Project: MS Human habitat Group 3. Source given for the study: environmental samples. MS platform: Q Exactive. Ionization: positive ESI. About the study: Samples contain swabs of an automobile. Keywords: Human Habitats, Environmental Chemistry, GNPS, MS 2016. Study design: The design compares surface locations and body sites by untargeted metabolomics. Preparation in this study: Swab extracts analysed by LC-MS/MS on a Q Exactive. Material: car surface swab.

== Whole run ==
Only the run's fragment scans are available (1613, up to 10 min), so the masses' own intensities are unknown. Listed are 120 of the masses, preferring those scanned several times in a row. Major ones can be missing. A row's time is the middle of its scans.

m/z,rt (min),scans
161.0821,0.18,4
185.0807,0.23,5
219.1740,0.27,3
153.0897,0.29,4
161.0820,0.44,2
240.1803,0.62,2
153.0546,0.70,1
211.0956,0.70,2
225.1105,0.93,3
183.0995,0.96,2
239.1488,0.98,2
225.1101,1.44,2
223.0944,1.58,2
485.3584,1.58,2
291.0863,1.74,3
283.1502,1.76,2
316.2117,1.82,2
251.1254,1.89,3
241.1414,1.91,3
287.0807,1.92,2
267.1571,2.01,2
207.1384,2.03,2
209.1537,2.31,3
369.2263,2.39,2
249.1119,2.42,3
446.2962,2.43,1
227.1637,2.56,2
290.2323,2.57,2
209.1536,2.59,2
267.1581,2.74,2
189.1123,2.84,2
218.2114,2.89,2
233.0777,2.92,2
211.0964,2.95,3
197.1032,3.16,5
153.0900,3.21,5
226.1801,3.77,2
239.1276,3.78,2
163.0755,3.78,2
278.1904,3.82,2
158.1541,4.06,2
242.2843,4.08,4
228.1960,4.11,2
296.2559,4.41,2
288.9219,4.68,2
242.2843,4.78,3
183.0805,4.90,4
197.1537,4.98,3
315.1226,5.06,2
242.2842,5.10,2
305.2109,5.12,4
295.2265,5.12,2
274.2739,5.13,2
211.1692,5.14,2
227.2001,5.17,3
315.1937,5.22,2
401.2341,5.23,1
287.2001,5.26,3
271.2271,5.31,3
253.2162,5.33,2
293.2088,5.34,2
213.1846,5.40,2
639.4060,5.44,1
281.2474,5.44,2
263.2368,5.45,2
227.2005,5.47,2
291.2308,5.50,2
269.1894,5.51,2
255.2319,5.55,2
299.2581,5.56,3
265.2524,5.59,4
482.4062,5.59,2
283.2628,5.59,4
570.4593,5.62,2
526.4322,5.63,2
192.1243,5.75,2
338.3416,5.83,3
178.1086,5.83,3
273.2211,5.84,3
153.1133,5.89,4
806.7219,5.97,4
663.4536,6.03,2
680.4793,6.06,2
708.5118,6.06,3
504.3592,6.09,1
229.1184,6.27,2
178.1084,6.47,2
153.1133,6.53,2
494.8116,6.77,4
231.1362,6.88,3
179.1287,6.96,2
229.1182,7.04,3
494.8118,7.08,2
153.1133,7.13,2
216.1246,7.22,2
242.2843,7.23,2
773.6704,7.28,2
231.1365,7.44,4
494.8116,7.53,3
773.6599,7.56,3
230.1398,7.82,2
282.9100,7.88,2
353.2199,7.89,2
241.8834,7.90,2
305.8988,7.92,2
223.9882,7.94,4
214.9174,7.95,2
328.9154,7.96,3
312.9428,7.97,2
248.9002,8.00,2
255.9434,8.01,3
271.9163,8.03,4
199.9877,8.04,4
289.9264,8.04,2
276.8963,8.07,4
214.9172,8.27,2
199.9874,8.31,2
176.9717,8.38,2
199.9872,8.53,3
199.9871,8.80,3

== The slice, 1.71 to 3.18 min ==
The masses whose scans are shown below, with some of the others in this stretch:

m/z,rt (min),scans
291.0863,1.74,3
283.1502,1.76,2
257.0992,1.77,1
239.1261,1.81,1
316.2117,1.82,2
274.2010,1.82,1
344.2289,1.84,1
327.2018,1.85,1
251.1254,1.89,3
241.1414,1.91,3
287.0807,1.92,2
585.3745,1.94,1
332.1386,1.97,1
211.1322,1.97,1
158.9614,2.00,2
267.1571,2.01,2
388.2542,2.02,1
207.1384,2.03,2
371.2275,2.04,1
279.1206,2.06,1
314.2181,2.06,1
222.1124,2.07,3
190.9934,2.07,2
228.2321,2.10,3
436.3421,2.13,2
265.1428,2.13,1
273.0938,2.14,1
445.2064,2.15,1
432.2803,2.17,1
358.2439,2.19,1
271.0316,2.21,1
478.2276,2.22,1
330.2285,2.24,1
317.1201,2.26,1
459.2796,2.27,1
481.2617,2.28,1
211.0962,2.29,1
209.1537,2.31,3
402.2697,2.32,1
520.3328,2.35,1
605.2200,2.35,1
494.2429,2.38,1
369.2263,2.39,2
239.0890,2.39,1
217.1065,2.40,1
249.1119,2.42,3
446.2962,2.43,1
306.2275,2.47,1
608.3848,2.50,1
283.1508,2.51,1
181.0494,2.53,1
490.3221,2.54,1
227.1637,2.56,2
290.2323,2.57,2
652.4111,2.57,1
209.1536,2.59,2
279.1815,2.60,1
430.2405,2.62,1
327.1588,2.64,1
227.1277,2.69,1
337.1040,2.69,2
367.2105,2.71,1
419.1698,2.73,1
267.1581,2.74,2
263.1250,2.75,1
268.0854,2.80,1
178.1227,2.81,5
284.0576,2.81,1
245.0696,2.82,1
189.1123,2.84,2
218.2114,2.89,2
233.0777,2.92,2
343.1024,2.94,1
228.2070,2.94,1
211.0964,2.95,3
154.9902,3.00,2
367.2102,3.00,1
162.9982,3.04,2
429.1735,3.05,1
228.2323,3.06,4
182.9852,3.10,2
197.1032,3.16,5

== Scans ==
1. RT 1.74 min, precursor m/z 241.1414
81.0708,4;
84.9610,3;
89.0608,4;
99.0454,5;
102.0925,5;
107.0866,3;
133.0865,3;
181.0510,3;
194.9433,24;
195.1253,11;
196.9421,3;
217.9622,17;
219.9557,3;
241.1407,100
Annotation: Best ion formula, uncertain: C11H22NaO4+. This ion alone may not settle the call.

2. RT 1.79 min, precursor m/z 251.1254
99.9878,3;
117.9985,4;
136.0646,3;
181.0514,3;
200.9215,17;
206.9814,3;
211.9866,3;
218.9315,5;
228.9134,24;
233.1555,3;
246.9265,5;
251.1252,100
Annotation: Best ion formula, uncertain: C12H20NaO4+. A better scan would help confirm this.

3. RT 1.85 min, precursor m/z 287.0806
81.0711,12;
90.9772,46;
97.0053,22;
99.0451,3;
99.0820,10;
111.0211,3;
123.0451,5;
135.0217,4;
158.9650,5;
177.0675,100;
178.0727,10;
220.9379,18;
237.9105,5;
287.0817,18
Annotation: Tentatively CCC1(COP(C)(=O)OC)COP(C)(=O)OC1 (C9H20O6P2, [M+H]+). A better scan would help confirm this.
Annotated peaks: m/z 97.0053 CH6O3P+ | m/z 123.0451 C7H7O2+ | m/z 177.0675 C7H14O3P+ | m/z 287.0817 C9H21O6P2+ precursor
Ranked candidates for C9H20O6P2 [M+H]+: CCC1(COP(C)(=O)OC)COP(C)(=O)OC1 (62%) | other (38%)

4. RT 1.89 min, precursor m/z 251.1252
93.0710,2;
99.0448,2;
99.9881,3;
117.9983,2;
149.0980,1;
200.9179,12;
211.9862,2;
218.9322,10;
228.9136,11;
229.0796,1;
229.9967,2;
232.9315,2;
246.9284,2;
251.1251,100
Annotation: Best ion formula, uncertain: C12H20NaO4+. A better scan would help confirm this.

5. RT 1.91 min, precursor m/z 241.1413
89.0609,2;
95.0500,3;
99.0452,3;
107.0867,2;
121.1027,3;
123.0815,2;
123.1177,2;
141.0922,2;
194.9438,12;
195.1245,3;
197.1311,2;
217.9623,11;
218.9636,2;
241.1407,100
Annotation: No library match. Formula: undetermined.

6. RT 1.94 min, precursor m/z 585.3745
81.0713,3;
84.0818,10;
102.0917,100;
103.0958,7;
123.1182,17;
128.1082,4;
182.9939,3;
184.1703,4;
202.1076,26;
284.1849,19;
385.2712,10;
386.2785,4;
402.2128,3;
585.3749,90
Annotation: Best ion formula, uncertain: C30H53N2O9+.
Annotated peaks: m/z 84.0818 C5H10N+ | m/z 102.0917 C5H12NO+ | m/z 128.1082 C7H14NO+ | m/z 202.1076 C9H16NO4+ | m/z 385.2712 C20H37N2O5+ | m/z 585.3749 C30H53N2O9+ precursor
Ranked candidates for C30H52N2O9 [M+H]+: CC1(C)CC(OC(=O)CCC(=O)OC2CC(C)(C)N(CCOC(=O)CCC(=O)O)C(C)(C)C2)CC(C)(C)N1CCO (in silico) (10%) | other (90%)

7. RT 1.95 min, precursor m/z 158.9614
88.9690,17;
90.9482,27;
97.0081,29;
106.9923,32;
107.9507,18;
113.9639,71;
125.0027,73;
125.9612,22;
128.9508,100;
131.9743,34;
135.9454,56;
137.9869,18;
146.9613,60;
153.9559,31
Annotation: Reads as salt cluster ion.

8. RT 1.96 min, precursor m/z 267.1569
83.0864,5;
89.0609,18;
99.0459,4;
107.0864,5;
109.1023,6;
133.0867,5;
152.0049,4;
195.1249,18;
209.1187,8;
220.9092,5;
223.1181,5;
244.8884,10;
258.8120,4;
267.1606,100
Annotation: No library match. Formula: undetermined. Small ions: 133.0867 C6H13O3+, 83.0864 C6H11+. Often a marker: 133.0867 (polyethylene glycol unit); isomers are possible.

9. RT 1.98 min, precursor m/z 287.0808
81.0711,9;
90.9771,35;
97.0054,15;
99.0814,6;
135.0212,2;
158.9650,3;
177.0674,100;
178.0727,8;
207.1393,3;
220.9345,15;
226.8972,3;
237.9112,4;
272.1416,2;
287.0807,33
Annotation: Best ion formula, uncertain: C9H21O6P2+.
Annotated peaks: m/z 97.0054 CH6O3P+ | m/z 99.0814 C6H11O+ | m/z 177.0674 C7H14O3P+ | m/z 287.0807 C9H21O6P2+ precursor
Ranked candidates for C9H20O6P2 [M+H]+: CCC1(COP(C)(=O)OC)COP(C)(=O)OC1 (28%) | COP1(=O)OC(C)(P(=O)(OC)OC)CC1(C)C (11%) | other (61%)

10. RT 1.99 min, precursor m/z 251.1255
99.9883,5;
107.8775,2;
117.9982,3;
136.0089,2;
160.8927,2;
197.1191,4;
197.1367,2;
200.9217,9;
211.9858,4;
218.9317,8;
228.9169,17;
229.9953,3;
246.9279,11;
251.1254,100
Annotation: Ion formula C12H20NaO4+; adduct and structure open. A better scan would help confirm this.

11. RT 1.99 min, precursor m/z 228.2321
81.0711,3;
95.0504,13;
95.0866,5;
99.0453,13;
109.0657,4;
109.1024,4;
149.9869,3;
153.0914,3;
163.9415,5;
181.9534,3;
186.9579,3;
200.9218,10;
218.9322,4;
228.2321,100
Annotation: Reads as inorganic or metal-containing ion. A better scan would help confirm this.

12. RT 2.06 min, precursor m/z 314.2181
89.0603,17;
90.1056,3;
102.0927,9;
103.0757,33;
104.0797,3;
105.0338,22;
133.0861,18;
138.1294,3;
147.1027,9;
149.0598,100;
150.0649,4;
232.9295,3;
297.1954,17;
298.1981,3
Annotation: Tentatively hexaethylene glycol monomethyl ether, COCCOCCOCCOCCOCCOCCO (C13H28O7, [M+NH4]+).
Annotated peaks: m/z 89.0603 C4H9O2+ | m/z 103.0757 C5H11O2+ | m/z 105.0338 C7H5O+ | m/z 133.0861 C6H13O3+ | m/z 147.1027 C7H15O3+ | m/z 149.0598 C9H9O2+
Ranked candidates for C13H28O7 [M+NH4]+: hexaethylene glycol monomethyl ether, COCCOCCOCCOCCOCCOCCO (70%) | other (30%)

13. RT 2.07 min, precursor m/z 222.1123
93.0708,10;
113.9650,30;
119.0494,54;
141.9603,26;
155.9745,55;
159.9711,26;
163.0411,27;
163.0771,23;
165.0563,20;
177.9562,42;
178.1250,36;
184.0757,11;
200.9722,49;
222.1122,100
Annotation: Ion formula C12H16NO3+; adduct and structure open. Much of the strong signal is not assigned to this ion.

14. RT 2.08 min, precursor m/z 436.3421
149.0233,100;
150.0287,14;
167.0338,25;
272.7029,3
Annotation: Likely formula C26H42O4 ([M+NH4]+, ion C26H46NO4+).
Annotated peaks: m/z 149.0233 C8H5O3+ | m/z 167.0338 C8H7O4+
Ranked candidates for C26H42O4 [M+NH4]+: Dinonyl phthalate, CCCCCCCCCOC(=O)c1ccccc1C(=O)OCCCCCCCCC (10%) | dinonan-2-yl benzene-1,3-dicarboxylate, CCCCCCCC(C)OC(=O)c1cccc(C(=O)OC(C)CCCCCCC)c1 (3%) | Di(2,6-dimethyl-4-heptyl) phthalate, CC(C)CC(CC(C)C)OC(=O)c1ccccc1C(=O)OC(CC(C)C)CC(C)C (3%) | other (84%)

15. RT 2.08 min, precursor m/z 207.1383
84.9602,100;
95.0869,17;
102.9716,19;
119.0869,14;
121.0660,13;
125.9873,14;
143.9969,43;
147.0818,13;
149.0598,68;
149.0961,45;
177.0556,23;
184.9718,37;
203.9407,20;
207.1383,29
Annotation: Ion formula C13H19O2+; adduct and structure open. A better scan would help confirm this. Much of the strong signal is not assigned to this ion.

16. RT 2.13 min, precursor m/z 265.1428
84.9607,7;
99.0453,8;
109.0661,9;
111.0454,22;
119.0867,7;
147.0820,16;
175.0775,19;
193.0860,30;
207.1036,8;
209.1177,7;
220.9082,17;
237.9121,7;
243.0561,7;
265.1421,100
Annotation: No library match. Formula: undetermined.

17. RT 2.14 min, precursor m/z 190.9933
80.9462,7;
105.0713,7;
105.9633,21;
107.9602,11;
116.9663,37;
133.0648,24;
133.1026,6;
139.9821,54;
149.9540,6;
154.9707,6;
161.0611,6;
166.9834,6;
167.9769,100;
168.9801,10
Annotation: Reads as inorganic or metal-containing ion.

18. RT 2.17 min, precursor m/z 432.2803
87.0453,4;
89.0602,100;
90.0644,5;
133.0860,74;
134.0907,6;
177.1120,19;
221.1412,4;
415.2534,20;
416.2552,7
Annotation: [M+NH4]+ of C18H38O10, probably Nonaethylene glycol, OCCOCCOCCOCCOCCOCCOCCOCCOCCO.
Annotated peaks: m/z 87.0453 C4H7O2+ | m/z 89.0602 C4H9O2+ (piece *CCOCCO) | m/z 133.0860 C6H13O3+ (piece *CCOCCOCCO) | m/z 177.1120 C8H17O4+ (piece *CCOCCOCCOCCO) | m/z 415.2534 C18H39O10+ loss of NH3
Ranked candidates for C18H38O10 [M+NH4]+: Nonaethylene glycol, OCCOCCOCCOCCOCCOCCOCCOCCOCCO (88%) | other (12%)

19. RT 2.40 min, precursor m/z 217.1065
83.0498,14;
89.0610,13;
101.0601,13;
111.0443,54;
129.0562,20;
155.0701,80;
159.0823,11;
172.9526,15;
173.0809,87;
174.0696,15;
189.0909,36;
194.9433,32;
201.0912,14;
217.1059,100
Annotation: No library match. Candidate ion formulas, none certain: C10H17O5+, score 0.67. The first would be C10H16O5 as [M+H]+. Under C10H17O5+: peaks explained: 173.0809 C8H13O4+, 155.0701 C8H11O3+, 111.0443 C6H7O2+, 101.0601 C5H9O2+, 83.0498 C5H7O+.

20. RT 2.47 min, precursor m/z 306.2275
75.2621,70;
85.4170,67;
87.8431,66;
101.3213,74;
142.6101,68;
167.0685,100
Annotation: Best ion formula, uncertain: C15H32NO5+. This ion alone may not settle the call. Much of the strong signal is not assigned to this ion.

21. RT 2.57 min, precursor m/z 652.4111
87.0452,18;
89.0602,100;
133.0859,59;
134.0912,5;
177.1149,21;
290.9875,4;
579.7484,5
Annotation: Best ion formula, uncertain: C28H62NO15+.
Annotated peaks: m/z 87.0452 C4H7O2+ | m/z 89.0602 C4H9O2+ | m/z 133.0859 C6H13O3+ | m/z 177.1149 C11H15NO+•

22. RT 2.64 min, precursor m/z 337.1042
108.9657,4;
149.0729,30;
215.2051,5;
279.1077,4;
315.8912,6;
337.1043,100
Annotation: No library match. Candidate ion formulas, none certain: C13H22O8P+, score 0.15.

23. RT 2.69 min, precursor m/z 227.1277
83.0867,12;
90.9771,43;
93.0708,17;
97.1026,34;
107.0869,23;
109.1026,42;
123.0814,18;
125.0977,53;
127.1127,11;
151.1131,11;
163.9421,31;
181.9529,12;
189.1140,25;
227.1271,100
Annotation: Ion formula C12H19O4+; adduct and structure open. A better scan would help confirm this.

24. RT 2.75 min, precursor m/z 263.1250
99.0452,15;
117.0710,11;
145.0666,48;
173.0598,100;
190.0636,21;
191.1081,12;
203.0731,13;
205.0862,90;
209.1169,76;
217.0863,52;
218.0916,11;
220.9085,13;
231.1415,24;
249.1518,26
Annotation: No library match. Formula: undetermined.

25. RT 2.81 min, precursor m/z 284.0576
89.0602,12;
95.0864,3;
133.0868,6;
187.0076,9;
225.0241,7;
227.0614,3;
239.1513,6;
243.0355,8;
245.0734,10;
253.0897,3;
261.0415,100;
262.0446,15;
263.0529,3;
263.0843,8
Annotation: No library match. Formula: undetermined. Small ions: 133.0868 C6H13O3+, 89.0602 C4H9O2+.

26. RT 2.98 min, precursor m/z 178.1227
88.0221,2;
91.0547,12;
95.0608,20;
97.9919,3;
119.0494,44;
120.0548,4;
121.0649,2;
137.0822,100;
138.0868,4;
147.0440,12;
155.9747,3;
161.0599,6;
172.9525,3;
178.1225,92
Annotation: Ion formula C11H16NO+; adduct and structure open. A better scan would help confirm this.

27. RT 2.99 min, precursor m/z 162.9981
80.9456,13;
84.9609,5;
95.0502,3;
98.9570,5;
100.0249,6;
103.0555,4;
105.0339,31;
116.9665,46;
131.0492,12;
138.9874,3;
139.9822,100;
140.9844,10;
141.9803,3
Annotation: Reads as inorganic or metal-containing ion.

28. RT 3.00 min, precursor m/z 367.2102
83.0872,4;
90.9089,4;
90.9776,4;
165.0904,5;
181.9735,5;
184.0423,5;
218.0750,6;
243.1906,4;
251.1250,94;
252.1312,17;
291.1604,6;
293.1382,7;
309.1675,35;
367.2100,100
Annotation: Best ion formula, uncertain: C18H32NaO6+. A better scan would help confirm this.

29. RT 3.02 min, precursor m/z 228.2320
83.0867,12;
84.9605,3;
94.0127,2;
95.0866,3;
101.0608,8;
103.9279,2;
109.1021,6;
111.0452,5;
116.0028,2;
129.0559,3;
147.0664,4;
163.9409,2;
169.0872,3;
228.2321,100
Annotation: Best ion formula, uncertain: C14H30NO+. A better scan would help confirm this.

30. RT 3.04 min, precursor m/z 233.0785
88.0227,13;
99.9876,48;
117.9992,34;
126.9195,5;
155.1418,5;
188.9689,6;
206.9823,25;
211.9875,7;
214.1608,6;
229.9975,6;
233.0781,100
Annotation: Ion formula C11H14NaO4+; adduct and structure open. This ion alone may not settle the call. Much of the strong signal is not assigned to this ion.

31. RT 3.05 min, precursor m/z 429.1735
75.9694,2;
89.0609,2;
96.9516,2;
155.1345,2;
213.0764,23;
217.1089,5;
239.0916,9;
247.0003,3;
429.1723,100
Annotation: Likely formula C18H30O10 ([M+Na]+, ion C18H30NaO10+). A better scan would help confirm this.
Annotated peaks: m/z 89.0609 C4H9O2+ | m/z 213.0764 C10H13O5+ | m/z 239.0916 C12H15O5+ | m/z 429.1723 C18H30NaO10+ precursor

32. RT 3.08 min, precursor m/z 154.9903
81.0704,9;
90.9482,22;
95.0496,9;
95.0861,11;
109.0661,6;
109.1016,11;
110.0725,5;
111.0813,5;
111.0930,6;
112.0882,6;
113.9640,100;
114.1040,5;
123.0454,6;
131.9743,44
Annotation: Likely iron adduct ion: FeC4H7N2O+.

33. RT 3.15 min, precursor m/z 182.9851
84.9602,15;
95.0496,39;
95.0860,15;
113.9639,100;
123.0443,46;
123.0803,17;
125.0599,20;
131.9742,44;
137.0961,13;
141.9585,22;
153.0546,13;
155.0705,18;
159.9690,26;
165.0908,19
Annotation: Likely iron adduct ion: FeC5H7N2O2+. A better scan would help confirm this.

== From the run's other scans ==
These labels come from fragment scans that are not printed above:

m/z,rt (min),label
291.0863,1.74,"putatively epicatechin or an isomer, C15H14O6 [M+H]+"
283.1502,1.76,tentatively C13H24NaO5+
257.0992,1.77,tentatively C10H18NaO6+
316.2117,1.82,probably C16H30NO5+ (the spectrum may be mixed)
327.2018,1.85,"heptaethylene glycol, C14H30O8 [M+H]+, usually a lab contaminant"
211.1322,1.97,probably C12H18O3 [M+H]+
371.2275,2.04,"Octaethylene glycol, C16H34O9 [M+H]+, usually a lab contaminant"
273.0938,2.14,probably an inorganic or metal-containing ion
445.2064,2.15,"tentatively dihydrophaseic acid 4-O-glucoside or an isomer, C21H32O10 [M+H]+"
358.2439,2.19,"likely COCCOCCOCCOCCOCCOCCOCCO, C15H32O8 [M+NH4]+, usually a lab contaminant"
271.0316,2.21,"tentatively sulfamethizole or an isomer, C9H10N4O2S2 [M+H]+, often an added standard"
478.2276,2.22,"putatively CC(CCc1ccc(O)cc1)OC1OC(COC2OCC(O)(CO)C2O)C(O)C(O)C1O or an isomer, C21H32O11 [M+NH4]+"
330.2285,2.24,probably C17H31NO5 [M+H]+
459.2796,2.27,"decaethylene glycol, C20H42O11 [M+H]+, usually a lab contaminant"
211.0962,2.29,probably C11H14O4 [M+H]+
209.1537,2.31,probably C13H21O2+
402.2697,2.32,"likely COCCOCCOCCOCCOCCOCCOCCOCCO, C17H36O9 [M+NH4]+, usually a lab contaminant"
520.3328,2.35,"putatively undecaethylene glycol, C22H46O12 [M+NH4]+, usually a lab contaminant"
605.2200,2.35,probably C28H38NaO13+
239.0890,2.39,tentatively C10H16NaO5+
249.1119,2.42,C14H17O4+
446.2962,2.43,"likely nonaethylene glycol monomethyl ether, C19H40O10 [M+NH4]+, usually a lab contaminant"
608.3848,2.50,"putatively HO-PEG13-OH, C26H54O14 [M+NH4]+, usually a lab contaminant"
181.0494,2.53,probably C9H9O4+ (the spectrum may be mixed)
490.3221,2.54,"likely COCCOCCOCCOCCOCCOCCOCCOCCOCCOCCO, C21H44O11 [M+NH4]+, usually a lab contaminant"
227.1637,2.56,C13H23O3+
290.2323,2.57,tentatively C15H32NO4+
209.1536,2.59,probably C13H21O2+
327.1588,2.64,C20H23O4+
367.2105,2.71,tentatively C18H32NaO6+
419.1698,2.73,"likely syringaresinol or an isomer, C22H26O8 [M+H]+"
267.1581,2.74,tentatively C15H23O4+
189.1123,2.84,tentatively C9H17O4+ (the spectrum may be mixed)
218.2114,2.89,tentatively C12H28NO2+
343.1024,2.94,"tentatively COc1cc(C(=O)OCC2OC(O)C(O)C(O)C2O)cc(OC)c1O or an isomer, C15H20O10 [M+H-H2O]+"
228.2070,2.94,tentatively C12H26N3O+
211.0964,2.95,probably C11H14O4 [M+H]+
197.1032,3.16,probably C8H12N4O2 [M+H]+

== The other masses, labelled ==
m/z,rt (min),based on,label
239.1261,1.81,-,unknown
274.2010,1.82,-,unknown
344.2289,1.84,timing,"probably [M+NH4]+ of the molecule that gives 327.2018 (heptaethylene glycol), usually a lab contaminant"
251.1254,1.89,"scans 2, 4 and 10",tentatively C12H20NaO4+
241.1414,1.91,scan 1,tentatively C11H22NaO4+
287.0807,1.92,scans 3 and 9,"tentatively CCC1(COP(C)(=O)OC)COP(C)(=O)OC1, C9H20O6P2 [M+H]+, usually a lab contaminant"
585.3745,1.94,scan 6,tentatively C30H53N2O9+
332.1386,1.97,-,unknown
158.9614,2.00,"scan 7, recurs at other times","probably a salt cluster ion (perhaps background, or a peak's tail)"
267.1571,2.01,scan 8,unknown
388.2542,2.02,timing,"probably [M+NH4]+ of the molecule that gives 371.2275 (Octaethylene glycol), usually a lab contaminant"
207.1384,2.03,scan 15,probably C13H19O2+ (the spectrum may be mixed)
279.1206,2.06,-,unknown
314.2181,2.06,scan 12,"tentatively hexaethylene glycol monomethyl ether, C13H28O7 [M+NH4]+, usually a lab contaminant"
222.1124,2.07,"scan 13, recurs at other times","probably C12H16NO3+ (the spectrum may be mixed) (perhaps background, or a peak's tail)"
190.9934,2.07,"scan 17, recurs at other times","probably an inorganic or metal-containing ion (perhaps background, or a peak's tail)"
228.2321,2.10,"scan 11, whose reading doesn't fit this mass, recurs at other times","unknown (perhaps background, or a peak's tail)"
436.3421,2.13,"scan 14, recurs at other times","probably C26H42O4 [M+NH4]+ (perhaps background, or a peak's tail)"
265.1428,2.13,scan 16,unknown
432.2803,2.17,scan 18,"likely Nonaethylene glycol, C18H38O10 [M+NH4]+, usually a lab contaminant"
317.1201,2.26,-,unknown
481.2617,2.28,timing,"probably [M+Na]+ of the molecule that gives 459.2796 (decaethylene glycol), usually a lab contaminant"
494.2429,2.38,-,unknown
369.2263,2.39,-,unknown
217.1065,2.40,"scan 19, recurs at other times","unknown (perhaps background, or a peak's tail)"
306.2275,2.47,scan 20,tentatively C15H32NO5+ (the spectrum may be mixed)
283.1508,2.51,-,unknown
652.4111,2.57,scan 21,tentatively C28H62NO15+
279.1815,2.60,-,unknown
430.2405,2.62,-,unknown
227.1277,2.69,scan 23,probably C12H19O4+
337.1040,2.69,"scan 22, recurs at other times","unknown (perhaps background, or a peak's tail)"
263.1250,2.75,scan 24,unknown
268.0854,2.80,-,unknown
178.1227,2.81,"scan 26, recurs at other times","probably C11H16NO+ (perhaps background, or a peak's tail)"
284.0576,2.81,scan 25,unknown
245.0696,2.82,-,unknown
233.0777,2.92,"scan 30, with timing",probably [M+Na]+ of the molecule that gives 211.0964 (C11H14O4)
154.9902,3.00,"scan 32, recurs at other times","probably an iron adduct ion (perhaps background, or a peak's tail)"
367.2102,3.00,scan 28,tentatively C18H32NaO6+
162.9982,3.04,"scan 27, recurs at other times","probably an inorganic or metal-containing ion (perhaps background, or a peak's tail)"
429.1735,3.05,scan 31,probably C18H30O10 [M+Na]+
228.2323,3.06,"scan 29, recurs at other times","tentatively C14H30NO+ (perhaps background, or a peak's tail)"
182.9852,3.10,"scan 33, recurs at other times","probably an iron adduct ion (perhaps background, or a peak's tail)"

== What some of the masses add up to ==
- At 1.85 min, 2 masses probably come from one molecule, heptaethylene glycol (C14H30O8), usually a lab contaminant: 327.2018 [M+H]+ and 344.2289 [M+NH4]+.
- At 2.04 min, 2 masses probably come from one molecule, Octaethylene glycol (C16H34O9), usually a lab contaminant: 371.2275 [M+H]+ and 388.2542 [M+NH4]+.
- At 2.27 min, 2 masses probably come from one molecule, decaethylene glycol (C20H42O11), usually a lab contaminant: 459.2796 [M+H]+ and 481.2617 [M+Na]+.
- At 2.95 min, 2 masses probably come from one molecule, C11H14O4: 211.0964 [M+H]+ and 233.0777 [M+Na]+.